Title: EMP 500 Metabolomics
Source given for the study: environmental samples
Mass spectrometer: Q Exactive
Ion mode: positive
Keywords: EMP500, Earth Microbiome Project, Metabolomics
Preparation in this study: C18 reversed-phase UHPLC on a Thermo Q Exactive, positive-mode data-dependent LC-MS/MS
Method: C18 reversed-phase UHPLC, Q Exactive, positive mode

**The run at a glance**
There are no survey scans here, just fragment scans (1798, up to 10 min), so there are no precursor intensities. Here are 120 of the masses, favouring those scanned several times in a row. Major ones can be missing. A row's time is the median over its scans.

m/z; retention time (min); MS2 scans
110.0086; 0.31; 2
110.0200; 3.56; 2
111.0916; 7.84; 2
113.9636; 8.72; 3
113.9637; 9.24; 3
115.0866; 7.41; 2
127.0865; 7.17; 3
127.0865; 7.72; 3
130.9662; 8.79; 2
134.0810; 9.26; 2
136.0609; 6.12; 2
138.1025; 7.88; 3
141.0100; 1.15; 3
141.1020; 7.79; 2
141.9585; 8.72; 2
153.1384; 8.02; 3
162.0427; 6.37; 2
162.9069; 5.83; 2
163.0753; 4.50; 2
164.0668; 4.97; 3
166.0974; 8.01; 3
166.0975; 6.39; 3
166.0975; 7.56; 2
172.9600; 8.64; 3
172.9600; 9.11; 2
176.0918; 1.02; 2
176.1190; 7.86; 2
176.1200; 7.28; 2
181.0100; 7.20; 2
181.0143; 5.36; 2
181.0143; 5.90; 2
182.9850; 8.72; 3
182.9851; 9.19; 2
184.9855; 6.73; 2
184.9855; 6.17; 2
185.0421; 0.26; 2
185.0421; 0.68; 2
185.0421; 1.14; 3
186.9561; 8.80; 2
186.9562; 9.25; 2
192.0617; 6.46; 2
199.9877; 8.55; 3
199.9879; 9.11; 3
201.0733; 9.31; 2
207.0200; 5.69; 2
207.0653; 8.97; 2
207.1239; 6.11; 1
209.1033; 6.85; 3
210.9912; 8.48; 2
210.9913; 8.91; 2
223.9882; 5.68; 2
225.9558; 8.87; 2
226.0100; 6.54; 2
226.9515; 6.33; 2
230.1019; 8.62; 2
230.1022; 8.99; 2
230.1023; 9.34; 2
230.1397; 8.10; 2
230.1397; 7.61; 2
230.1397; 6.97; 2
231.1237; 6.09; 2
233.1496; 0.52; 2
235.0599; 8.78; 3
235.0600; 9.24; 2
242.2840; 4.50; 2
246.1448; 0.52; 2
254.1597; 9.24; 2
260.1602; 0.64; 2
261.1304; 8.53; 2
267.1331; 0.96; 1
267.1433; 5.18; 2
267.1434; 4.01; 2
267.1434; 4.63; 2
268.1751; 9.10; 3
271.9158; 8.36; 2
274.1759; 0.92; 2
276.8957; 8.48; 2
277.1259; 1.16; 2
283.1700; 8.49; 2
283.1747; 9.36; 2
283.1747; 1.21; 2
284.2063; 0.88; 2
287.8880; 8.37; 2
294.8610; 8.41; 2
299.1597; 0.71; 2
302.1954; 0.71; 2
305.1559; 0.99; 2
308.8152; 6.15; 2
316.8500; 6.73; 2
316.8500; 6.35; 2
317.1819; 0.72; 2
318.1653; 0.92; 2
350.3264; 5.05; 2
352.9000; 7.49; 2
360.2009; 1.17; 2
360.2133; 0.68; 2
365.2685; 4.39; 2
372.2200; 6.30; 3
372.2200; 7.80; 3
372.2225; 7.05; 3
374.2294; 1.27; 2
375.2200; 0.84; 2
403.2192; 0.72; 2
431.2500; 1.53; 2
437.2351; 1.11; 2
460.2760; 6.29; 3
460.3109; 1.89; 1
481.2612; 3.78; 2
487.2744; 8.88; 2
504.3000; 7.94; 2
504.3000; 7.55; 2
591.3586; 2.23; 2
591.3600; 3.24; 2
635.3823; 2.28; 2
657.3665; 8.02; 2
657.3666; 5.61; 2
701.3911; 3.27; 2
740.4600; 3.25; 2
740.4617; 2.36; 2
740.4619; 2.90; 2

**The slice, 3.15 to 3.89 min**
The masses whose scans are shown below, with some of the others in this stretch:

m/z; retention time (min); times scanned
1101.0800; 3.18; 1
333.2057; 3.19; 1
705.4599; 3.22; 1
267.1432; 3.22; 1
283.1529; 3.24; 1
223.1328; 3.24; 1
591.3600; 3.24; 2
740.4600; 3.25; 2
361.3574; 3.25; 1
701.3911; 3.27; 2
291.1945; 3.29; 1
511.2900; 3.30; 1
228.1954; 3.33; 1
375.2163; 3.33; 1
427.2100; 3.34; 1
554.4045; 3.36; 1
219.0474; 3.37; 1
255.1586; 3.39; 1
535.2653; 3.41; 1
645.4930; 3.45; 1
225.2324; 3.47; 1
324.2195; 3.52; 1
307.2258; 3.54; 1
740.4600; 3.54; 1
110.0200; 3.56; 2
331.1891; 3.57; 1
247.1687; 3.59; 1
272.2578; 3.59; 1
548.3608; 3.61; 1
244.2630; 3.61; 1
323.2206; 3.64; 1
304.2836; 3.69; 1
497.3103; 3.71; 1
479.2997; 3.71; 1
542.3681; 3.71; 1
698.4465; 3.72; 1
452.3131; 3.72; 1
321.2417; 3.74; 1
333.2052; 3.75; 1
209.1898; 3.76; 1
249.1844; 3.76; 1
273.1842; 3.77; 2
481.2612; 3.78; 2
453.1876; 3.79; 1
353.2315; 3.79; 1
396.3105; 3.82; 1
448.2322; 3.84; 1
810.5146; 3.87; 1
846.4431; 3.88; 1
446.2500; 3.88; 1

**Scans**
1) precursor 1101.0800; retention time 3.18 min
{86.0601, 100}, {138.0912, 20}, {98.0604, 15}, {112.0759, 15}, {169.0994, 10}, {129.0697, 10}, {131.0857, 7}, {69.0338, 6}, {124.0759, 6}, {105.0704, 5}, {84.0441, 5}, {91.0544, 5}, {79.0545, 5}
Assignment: Low-mass fragments fit 138.0912 C8H12NO+, 131.0857 C10H11+, 129.0697 C10H9+, 124.0759 C7H10NO+, 112.0759 C6H10NO+, 105.0704 C8H9+, 98.0604 C5H8NO+, 86.0601 C4H8NO+, 84.0441 C4H6NO+, 69.0338 C4H5O+. No confident formula. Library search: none.

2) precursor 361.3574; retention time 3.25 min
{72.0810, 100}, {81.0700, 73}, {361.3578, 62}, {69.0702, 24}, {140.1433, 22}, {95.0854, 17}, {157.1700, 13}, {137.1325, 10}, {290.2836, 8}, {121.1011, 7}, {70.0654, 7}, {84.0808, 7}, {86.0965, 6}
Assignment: C24H45N2+; most likely C24H44N2 as [M+H]+. No structure assigned. (p = 0.88).
Fragment ions:
- 69.0702 C5H9+
- 70.0654 C4H8N+
- 72.0810 C4H10N+
- 81.0700 C6H9+
- 84.0808 C5H10N+
- 86.0965 C5H12N+
- 95.0854 C7H11+
- 121.1011 C9H13+
- 137.1325 C10H17+
- 140.1433 C9H18N+
- 157.1700 C9H21N2+
- 290.2836 C20H36N+ (C4H9N lost)
- 361.3578 C24H45N2+ (precursor)

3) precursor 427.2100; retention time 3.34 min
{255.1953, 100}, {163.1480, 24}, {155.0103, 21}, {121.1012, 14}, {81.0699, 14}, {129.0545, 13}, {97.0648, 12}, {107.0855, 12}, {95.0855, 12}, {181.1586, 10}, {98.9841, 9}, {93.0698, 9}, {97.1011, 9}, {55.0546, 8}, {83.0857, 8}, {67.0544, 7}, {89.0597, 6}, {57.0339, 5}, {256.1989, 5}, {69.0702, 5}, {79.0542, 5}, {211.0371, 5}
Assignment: Low-mass fragments fit 163.1480 C12H19+, 129.0545 C6H9O3+, 121.1012 C9H13+, 107.0855 C8H11+, 97.1011 C7H13+, 97.0648 C6H9O+, 95.0855 C7H11+, 93.0698 C7H9+, 89.0597 C4H9O2+, 83.0857 C6H11+, 81.0699 C6H9+, 69.0702 C5H9+, 67.0544 C5H7+, 57.0339 C3H5O+, 55.0546 C4H7+. Candidate ion formulas, none certain: C18H36O9P+, score 0.23. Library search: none.

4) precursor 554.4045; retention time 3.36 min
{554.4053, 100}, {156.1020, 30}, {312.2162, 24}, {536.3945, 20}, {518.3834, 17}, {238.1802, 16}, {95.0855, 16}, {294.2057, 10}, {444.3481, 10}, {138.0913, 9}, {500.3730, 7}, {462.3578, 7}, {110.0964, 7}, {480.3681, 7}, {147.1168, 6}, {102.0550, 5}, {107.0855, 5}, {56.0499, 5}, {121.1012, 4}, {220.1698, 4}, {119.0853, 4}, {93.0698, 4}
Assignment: Composition C31H56NO7+; not identified further. (p = 0.91).
Fragment ions:
- 56.0499 C3H6N+
- 93.0698 C7H9+
- 95.0855 C7H11+
- 102.0550 C4H8NO2+
- 107.0855 C8H11+
- 110.0964 C7H12N+
- 119.0853 C9H11+
- 121.1012 C9H13+
- 138.0913 C8H12NO+
- 147.1168 C11H15+
- 156.1020 C8H14NO2+
- 220.1698 C14H22NO+
- 238.1802 C14H24NO2+
- 294.2057 C17H28NO3+
- 312.2162 C17H30NO4+
- 444.3481 C28H46NO3+
- 462.3578 C28H48NO4+ (C3H8O3 lost)
- 480.3681 C28H50NO5+ (C3H6O2 lost)
- 500.3730 C31H50NO4+ (3 H2O lost)
- 518.3834 C31H52NO5+ (2 H2O lost)
- 536.3945 C31H54NO6+ (H2O lost)
- 554.4053 C31H56NO7+ (precursor)

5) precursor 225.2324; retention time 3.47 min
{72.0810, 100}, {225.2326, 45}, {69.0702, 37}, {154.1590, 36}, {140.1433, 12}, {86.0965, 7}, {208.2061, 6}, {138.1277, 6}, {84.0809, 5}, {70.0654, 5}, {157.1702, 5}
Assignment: C14H29N2+; most likely C14H28N2 as [M+H]+. No structure assigned. (p = 0.97). Class: Organonitrogen compounds.
Fragment ions:
- 69.0702 C5H9+
- 70.0654 C4H8N+
- 72.0810 C4H10N+
- 84.0809 C5H10N+
- 86.0965 C5H12N+
- 138.1277 C9H16N+ (C5H13N lost)
- 140.1433 C9H18N+ (C5H11N lost)
- 154.1590 C10H20N+ (C4H9N lost)
- 157.1702 C9H21N2+ (C5H8 lost)
- 208.2061 C14H26N+ (NH3 lost)
- 225.2326 C14H29N2+ (precursor)

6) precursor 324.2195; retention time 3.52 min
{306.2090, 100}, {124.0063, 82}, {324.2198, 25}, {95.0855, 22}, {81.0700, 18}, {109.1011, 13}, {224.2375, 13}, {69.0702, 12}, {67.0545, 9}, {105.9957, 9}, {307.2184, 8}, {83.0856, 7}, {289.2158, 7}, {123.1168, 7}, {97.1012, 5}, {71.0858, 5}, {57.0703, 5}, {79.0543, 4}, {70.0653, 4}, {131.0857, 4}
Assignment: C15H34NO4S+; most likely C15H33NO4S as [M+H]+. No structure assigned. (p = 0.97). Class: Organic sulfonic acids and derivatives.
Fragment ions:
- 57.0703 C4H9+
- 67.0545 C5H7+
- 69.0702 C5H9+
- 70.0653 C4H8N+
- 71.0858 C5H11+
- 79.0543 C6H7+
- 81.0700 C6H9+
- 83.0856 C6H11+
- 95.0855 C7H11+
- 97.1012 C7H13+
- 105.9957 C2H4NO2S+
- 109.1011 C8H13+
- 123.1168 C9H15+
- 124.0063 C2H6NO3S+
- 131.0857 C10H11+
- 224.2375 C15H30N+
- 306.2090 C15H32NO3S+ (H2O lost)
- 324.2198 C15H34NO4S+ (precursor)
Structure candidates for C15H33NO4S [M+H]+, most likely first:
- CCCCCCCCCCCCC(O)C(N)CS(=O)(=O)O (in silico): 16%
- not listed: 84%

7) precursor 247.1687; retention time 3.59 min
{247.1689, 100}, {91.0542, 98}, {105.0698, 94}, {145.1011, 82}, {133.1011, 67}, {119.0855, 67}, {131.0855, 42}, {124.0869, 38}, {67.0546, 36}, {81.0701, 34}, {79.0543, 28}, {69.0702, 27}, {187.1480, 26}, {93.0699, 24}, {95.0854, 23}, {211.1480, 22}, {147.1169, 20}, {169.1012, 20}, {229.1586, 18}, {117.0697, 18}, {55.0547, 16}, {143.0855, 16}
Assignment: Composition C16H23O2+; not identified further. (p = 1.00).
Fragment ions:
- 55.0547 C4H7+
- 67.0546 C5H7+
- 69.0702 C5H9+
- 79.0543 C6H7+
- 81.0701 C6H9+
- 91.0542 C7H7+
- 93.0699 C7H9+
- 95.0854 C7H11+
- 105.0698 C8H9+
- 117.0697 C9H9+
- 119.0855 C9H11+
- 131.0855 C10H11+
- 143.0855 C11H11+
- 145.1011 C11H13+
- 147.1169 C11H15+
- 169.1012 C13H13+
- 187.1480 C14H19+ (C2H4O2 lost)
- 211.1480 C16H19+ (2 H2O lost)
- 229.1586 C16H21O+ (H2O lost)
- 247.1689 C16H23O2+ (precursor)

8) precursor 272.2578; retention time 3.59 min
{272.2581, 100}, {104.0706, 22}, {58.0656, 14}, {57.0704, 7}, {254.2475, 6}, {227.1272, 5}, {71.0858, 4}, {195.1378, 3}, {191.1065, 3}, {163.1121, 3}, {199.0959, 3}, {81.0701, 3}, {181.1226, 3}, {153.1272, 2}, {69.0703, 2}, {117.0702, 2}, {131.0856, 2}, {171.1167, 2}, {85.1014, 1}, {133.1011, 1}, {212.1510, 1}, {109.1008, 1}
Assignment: Composition C16H34NO2+; not identified further. (p = 0.97).
Fragment ions:
- 57.0704 C4H9+
- 58.0656 C3H8N+
- 69.0703 C5H9+
- 71.0858 C5H11+
- 81.0701 C6H9+
- 85.1014 C6H13+
- 104.0706 C4H10NO2+
- 109.1008 C8H13+
- 254.2475 C16H32NO+ (H2O lost)
- 272.2581 C16H34NO2+ (precursor)
Structure candidates, most likely first:
- 2-(Dodecyldimethylammonio)acetate, CCCCCCCCCCCC[N+](C)(C)CC(=O)[O-] as [M+H]+: 25%
- Dodecyl methacrylate, C=C(C)C(=O)OCCCCCCCCCCCC as [M+NH4]+: 4%
- not listed: 71%

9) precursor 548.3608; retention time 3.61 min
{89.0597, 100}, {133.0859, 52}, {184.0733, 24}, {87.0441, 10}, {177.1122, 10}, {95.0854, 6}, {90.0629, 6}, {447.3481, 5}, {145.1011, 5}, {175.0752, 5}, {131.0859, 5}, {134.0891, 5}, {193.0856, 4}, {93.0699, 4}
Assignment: Low-mass fragments fit 95.0854 C7H11+, 89.0597 C4H9O2+, 87.0441 C4H7O2+. Commonly read as 89.0597 (polyethylene glycol unit), though other structures fit. Candidate ion formulas, none certain: C28H54NO7S+, score 0.35. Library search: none.

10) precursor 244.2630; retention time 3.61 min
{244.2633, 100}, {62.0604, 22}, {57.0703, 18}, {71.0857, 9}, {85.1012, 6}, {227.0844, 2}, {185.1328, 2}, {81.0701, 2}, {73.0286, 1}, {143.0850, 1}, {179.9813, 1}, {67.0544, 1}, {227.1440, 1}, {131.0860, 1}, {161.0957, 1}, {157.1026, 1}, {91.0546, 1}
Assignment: C15H34NO+; most likely C15H33NO as [M+H]+. No structure assigned. (p = 0.97).
Fragment ions:
- 57.0703 C4H9+
- 62.0604 C2H8NO+
- 67.0544 C5H7+
- 71.0857 C5H11+
- 81.0701 C6H9+
- 85.1012 C6H13+
- 244.2633 C15H34NO+ (precursor)
Structure candidates for C15H33NO [M+H]+, most likely first:
- 2-(tridecan-2-ylamino)ethanol, CCCCCCCCCCCC(C)NCCO: 15%
- not listed: 85%

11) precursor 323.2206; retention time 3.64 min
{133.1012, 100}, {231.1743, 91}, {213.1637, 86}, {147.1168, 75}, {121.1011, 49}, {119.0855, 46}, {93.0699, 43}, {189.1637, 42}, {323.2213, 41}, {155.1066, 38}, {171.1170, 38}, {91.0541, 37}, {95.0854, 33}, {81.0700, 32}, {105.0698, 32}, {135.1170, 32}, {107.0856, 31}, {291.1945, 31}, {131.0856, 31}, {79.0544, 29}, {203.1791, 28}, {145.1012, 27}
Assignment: Composition C19H31O4+; not identified further. (p = 1.00).
Fragment ions:
- 79.0544 C6H7+
- 81.0700 C6H9+
- 91.0541 C7H7+
- 93.0699 C7H9+
- 95.0854 C7H11+
- 105.0698 C8H9+
- 107.0856 C8H11+
- 119.0855 C9H11+
- 121.1011 C9H13+
- 131.0856 C10H11+
- 135.1170 C10H15+
- 145.1012 C11H13+
- 147.1168 C11H15+
- 155.1066 C9H15O2+
- 171.1170 C13H15+
- 189.1637 C14H21+
- 203.1791 C15H23+
- 213.1637 C16H21+
- 231.1743 C16H23O+ (C3H8O3 lost)
- 291.1945 C18H27O3+ (CH4O lost)
- 323.2213 C19H31O4+ (precursor)

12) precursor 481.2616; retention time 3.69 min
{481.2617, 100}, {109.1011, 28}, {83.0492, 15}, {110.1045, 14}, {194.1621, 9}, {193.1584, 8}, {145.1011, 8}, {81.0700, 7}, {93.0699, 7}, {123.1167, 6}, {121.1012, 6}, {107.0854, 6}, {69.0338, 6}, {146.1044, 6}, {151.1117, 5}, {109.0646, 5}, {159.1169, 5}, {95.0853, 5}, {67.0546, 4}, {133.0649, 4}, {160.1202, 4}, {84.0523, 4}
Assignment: Likely decaethylene glycol, OCCOCCOCCOCCOCCOCCOCCOCCOCCOCCO (C20H42O11, [M+Na]+). This ion alone may not settle the call. (p = 0.82).
Fragment ions:
- 67.0546 C5H7+
- 69.0338 C4H5O+
- 81.0700 C6H9+
- 83.0492 C5H7O+
- 93.0699 C7H9+
- 95.0853 C7H11+
- 107.0854 C8H11+
- 109.0646 C7H9O+
- 109.1011 C8H13+
- 121.1012 C9H13+
- 123.1167 C9H15+
- 133.0649 C9H9O+
- 145.1011 C11H13+
- 151.1117 C10H15O+
- 159.1169 C12H15+
- 193.1584 C13H21O+
- 481.2617 C20H42NaO11+ (precursor)

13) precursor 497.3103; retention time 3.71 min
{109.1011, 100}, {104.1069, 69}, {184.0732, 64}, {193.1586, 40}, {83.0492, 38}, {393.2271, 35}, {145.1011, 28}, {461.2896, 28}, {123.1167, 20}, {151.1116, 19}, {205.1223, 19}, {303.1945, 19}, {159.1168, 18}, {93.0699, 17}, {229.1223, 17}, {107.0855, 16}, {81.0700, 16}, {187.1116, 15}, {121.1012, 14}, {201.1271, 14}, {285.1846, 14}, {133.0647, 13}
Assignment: Neutral losses: 2 H2O to 461.2896. Low-mass fragments fit 159.1168 C12H15+, 151.1116 C10H15O+, 145.1011 C11H13+, 123.1167 C9H15+, 121.1012 C9H13+, 109.1011 C8H13+, 107.0855 C8H11+, 104.1069 C5H14NO+, 93.0699 C7H9+, 83.0492 C5H7O+, 81.0700 C6H9+. Commonly read as 104.1069 (choline), though other structures fit. No confident formula. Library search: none.

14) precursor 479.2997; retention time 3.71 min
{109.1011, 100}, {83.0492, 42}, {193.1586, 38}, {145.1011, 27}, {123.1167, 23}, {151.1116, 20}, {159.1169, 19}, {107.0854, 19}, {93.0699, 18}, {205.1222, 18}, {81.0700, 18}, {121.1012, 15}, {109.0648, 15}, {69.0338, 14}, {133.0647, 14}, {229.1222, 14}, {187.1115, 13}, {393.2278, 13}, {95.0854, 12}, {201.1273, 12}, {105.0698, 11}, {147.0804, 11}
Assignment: Composition C27H43O7+; not identified further. (p = 1.00).
Fragment ions:
- 69.0338 C4H5O+
- 81.0700 C6H9+
- 83.0492 C5H7O+
- 93.0699 C7H9+
- 95.0854 C7H11+
- 105.0698 C8H9+
- 107.0854 C8H11+
- 109.0648 C7H9O+
- 109.1011 C8H13+
- 121.1012 C9H13+
- 123.1167 C9H15+
- 133.0647 C9H9O+
- 145.1011 C11H13+
- 147.0804 C10H11O+
- 151.1116 C10H15O+
- 159.1169 C12H15+
- 187.1115 C13H15O+
- 193.1586 C13H21O+
- 201.1273 C14H17O+
- 205.1222 C13H17O2+
- 229.1222 C15H17O2+
- 393.2278 C22H33O6+ (C5H10O lost)

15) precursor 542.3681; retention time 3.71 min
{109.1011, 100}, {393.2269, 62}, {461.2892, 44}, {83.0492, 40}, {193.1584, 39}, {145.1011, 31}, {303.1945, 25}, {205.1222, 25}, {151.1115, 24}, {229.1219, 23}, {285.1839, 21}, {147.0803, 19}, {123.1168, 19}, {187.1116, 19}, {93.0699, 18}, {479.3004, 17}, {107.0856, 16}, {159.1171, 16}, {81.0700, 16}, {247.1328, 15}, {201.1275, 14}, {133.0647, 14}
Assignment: C29H52NO8+; most likely C29H48O8 as [M+NH4]+. No structure assigned. (p = 0.88).
Fragment ions:
- 81.0700 C6H9+
- 83.0492 C5H7O+
- 93.0699 C7H9+
- 107.0856 C8H11+
- 109.1011 C8H13+
- 123.1168 C9H15+
- 133.0647 C9H9O+
- 145.1011 C11H13+
- 147.0803 C10H11O+
- 151.1115 C10H15O+
- 159.1171 C12H15+
- 187.1116 C13H15O+
- 193.1584 C13H21O+
- 201.1275 C14H17O+
- 205.1222 C13H17O2+
- 229.1219 C15H17O2+
- 247.1328 C15H19O3+
- 285.1839 C19H25O2+
- 461.2892 C27H41O6+
- 479.3004 C27H43O7+

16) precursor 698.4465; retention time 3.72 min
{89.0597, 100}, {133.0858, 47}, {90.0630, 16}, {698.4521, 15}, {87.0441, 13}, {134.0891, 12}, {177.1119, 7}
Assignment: Low-mass fragments fit 89.0597 C4H9O2+, 87.0441 C4H7O2+. Commonly read as 89.0597 (polyethylene glycol unit), though other structures fit. Candidate ion formulas, none certain: C37H64NO11+, score 0.40. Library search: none.

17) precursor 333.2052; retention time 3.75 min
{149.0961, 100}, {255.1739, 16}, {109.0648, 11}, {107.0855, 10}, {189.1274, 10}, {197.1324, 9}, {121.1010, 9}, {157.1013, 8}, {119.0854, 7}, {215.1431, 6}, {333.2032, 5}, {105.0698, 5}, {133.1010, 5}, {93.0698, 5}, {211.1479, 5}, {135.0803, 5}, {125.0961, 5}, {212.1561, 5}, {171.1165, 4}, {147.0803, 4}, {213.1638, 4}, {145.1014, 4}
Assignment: Composition C20H29O4+; not identified further. (p = 1.00).
Fragment ions:
- 93.0698 C7H9+
- 105.0698 C8H9+
- 107.0855 C8H11+
- 109.0648 C7H9O+
- 119.0854 C9H11+
- 121.1010 C9H13+
- 125.0961 C8H13O+
- 135.0803 C9H11O+
- 145.1014 C11H13+
- 147.0803 C10H11O+
- 149.0961 C10H13O+
- 157.1013 C12H13+
- 171.1165 C13H15+
- 189.1274 C13H17O+
- 197.1324 C15H17+
- 211.1479 C16H19+
- 213.1638 C16H21+
- 215.1431 C15H19O+
- 255.1739 C18H23O+ (C2H6O3 lost)
- 333.2032 C20H29O4+ (precursor)

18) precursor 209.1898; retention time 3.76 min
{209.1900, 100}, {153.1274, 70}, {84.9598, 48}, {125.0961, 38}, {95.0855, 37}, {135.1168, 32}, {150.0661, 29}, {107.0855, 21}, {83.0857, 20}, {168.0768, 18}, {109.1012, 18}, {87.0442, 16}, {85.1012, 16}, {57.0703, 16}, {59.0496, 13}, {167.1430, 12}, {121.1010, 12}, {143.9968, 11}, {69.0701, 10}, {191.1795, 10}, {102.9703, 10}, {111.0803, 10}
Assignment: Composition C14H25O+; not identified further. (p = 1.00).
Fragment ions:
- 57.0703 C4H9+
- 59.0496 C3H7O+
- 69.0701 C5H9+
- 83.0857 C6H11+
- 85.1012 C6H13+
- 95.0855 C7H11+
- 107.0855 C8H11+
- 109.1012 C8H13+
- 111.0803 C7H11O+ (C7H14 lost)
- 121.1010 C9H13+ (C5H12O lost)
- 125.0961 C8H13O+ (C6H12 lost)
- 135.1168 C10H15+ (C4H10O lost)
- 153.1274 C10H17O+ (C4H8 lost)
- 167.1430 C11H19O+ (C3H6 lost)
- 191.1795 C14H23+ (H2O lost)
- 209.1900 C14H25O+ (precursor)
Structure candidates for C14H26O2 [M+H-H2O]+, most likely first:
- 2,4,7,9-Tetramethyl-5-decyne-4,7-diol, CC(C)CC(C)(O)C#CC(C)(O)CC(C)C: 15%
- not listed: 85%

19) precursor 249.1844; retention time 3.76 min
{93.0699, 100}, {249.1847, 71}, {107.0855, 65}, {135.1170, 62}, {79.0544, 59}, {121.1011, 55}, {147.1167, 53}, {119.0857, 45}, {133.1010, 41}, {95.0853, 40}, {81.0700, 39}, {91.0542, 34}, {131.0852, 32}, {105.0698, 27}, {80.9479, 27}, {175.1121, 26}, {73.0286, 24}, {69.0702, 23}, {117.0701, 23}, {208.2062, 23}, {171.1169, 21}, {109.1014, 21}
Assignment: Composition C16H25O2+; not identified further. (p = 1.00).
Fragment ions:
- 69.0702 C5H9+
- 73.0286 C3H5O2+
- 79.0544 C6H7+
- 81.0700 C6H9+
- 91.0542 C7H7+
- 93.0699 C7H9+
- 95.0853 C7H11+
- 105.0698 C8H9+
- 107.0855 C8H11+
- 109.1014 C8H13+
- 117.0701 C9H9+
- 119.0857 C9H11+
- 121.1011 C9H13+
- 131.0852 C10H11+
- 135.1170 C10H15+
- 147.1167 C11H15+
- 171.1169 C13H15+
- 175.1121 C12H15O+ (C4H10O lost)
- 249.1847 C16H25O2+ (precursor)

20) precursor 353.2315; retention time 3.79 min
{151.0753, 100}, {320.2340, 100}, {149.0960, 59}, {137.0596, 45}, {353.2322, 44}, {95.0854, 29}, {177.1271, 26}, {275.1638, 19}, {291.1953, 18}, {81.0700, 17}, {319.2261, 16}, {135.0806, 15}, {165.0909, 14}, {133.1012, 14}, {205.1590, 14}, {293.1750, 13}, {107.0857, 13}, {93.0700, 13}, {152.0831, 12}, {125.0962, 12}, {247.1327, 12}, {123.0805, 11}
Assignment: C20H33O5+; most likely C20H32O5 as [M+H]+. No structure assigned. (p = 0.94).
Fragment ions:
- 81.0700 C6H9+
- 93.0700 C7H9+
- 95.0854 C7H11+
- 107.0857 C8H11+
- 123.0805 C8H11O+
- 125.0962 C8H13O+
- 135.0806 C9H11O+
- 137.0596 C8H9O2+
- 149.0960 C10H13O+
- 151.0753 C9H11O2+
- 152.0831 C9H12O2+•
- 165.0909 C10H13O2+
- 177.1271 C12H17O+
- 205.1590 C14H21O+
- 275.1638 C17H23O3+
- 291.1953 C18H27O3+ (C2H6O2 lost)
- 293.1750 C17H25O4+ (C3H8O lost)
- 353.2322 C20H33O5+ (precursor)

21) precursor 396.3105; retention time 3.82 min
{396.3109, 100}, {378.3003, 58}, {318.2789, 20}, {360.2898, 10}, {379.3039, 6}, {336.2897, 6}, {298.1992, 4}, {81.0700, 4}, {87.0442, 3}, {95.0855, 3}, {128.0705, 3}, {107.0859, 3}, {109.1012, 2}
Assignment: Composition C23H42NO4+; not identified further. (p = 1.00).
Fragment ions:
- 81.0700 C6H9+
- 87.0442 C4H7O2+
- 95.0855 C7H11+
- 107.0859 C8H11+
- 109.1012 C8H13+
- 128.0705 C6H10NO2+
- 318.2789 C21H36NO+ (C2H6O3 lost)
- 336.2897 C21H38NO2+ (C2H4O2 lost)
- 360.2898 C23H38NO2+ (2 H2O lost)
- 378.3003 C23H40NO3+ (H2O lost)
- 396.3109 C23H42NO4+ (precursor)

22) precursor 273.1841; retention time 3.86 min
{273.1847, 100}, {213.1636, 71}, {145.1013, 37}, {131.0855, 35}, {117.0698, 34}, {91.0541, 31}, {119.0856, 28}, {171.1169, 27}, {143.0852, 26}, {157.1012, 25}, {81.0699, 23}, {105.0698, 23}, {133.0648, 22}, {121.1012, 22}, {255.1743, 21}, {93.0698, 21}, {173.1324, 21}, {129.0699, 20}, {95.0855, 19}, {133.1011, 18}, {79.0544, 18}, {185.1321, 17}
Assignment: Composition C18H25O2+; not identified further. (p = 1.00).
Fragment ions:
- 79.0544 C6H7+
- 81.0699 C6H9+
- 91.0541 C7H7+
- 93.0698 C7H9+
- 95.0855 C7H11+
- 105.0698 C8H9+
- 117.0698 C9H9+
- 119.0856 C9H11+
- 121.1012 C9H13+
- 129.0699 C10H9+
- 131.0855 C10H11+
- 133.0648 C9H9O+
- 143.0852 C11H11+
- 145.1013 C11H13+
- 157.1012 C12H13+
- 171.1169 C13H15+
- 173.1324 C13H17+
- 185.1321 C14H17+ (C4H8O2 lost)
- 213.1636 C16H21+ (C2H4O2 lost)
- 255.1743 C18H23O+ (H2O lost)
- 273.1847 C18H25O2+ (precursor)

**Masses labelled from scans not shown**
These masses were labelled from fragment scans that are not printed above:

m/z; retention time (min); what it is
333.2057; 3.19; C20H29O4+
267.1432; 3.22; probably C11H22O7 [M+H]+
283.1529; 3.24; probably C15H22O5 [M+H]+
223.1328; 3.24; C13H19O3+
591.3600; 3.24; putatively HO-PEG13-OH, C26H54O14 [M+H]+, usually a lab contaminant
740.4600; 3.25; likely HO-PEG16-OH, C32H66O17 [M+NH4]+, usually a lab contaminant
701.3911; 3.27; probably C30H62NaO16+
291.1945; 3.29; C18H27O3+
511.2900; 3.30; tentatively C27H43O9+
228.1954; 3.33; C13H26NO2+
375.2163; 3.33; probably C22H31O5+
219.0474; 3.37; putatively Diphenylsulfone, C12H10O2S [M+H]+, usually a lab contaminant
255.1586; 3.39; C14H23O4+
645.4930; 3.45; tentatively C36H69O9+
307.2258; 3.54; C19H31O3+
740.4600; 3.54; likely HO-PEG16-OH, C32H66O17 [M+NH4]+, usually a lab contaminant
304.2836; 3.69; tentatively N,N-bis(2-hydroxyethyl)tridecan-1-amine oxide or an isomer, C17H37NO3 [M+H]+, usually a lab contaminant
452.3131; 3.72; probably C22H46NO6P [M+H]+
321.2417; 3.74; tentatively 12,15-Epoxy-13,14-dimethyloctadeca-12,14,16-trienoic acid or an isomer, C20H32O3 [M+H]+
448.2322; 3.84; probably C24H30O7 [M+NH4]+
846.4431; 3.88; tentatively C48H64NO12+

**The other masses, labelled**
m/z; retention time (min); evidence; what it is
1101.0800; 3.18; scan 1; unknown
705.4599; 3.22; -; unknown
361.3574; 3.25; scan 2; probably C24H44N2 [M+H]+
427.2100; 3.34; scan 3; unknown
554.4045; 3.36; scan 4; C31H56NO7+
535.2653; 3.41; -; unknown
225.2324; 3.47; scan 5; probably C14H28N2 [M+H]+
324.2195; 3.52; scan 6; probably C15H33NO4S [M+H]+
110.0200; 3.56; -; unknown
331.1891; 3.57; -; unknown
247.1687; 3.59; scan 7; C16H23O2+
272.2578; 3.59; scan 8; C16H34NO2+
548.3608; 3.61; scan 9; unknown
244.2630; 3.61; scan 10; probably C15H33NO [M+H]+
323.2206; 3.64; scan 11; C19H31O4+
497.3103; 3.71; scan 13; unknown
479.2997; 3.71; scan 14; C27H43O7+
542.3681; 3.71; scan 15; probably C29H48O8 [M+NH4]+
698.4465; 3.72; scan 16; unknown
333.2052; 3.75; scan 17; C20H29O4+
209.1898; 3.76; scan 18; C14H25O+
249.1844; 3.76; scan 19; C16H25O2+
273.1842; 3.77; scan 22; C18H25O2+
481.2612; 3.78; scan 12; likely decaethylene glycol, C20H42O11 [M+Na]+, usually a lab contaminant
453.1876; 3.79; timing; probably [M+Na]+ of the molecule that gives 448.2322 (C24H30O7)
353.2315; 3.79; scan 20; probably C20H32O5 [M+H]+
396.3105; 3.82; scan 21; C23H42NO4+
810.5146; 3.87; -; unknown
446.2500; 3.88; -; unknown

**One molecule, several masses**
- At 3.84 min, 2 masses probably come from one molecule, C24H30O7: 448.2322 [M+NH4]+ and 453.1876 [M+Na]+.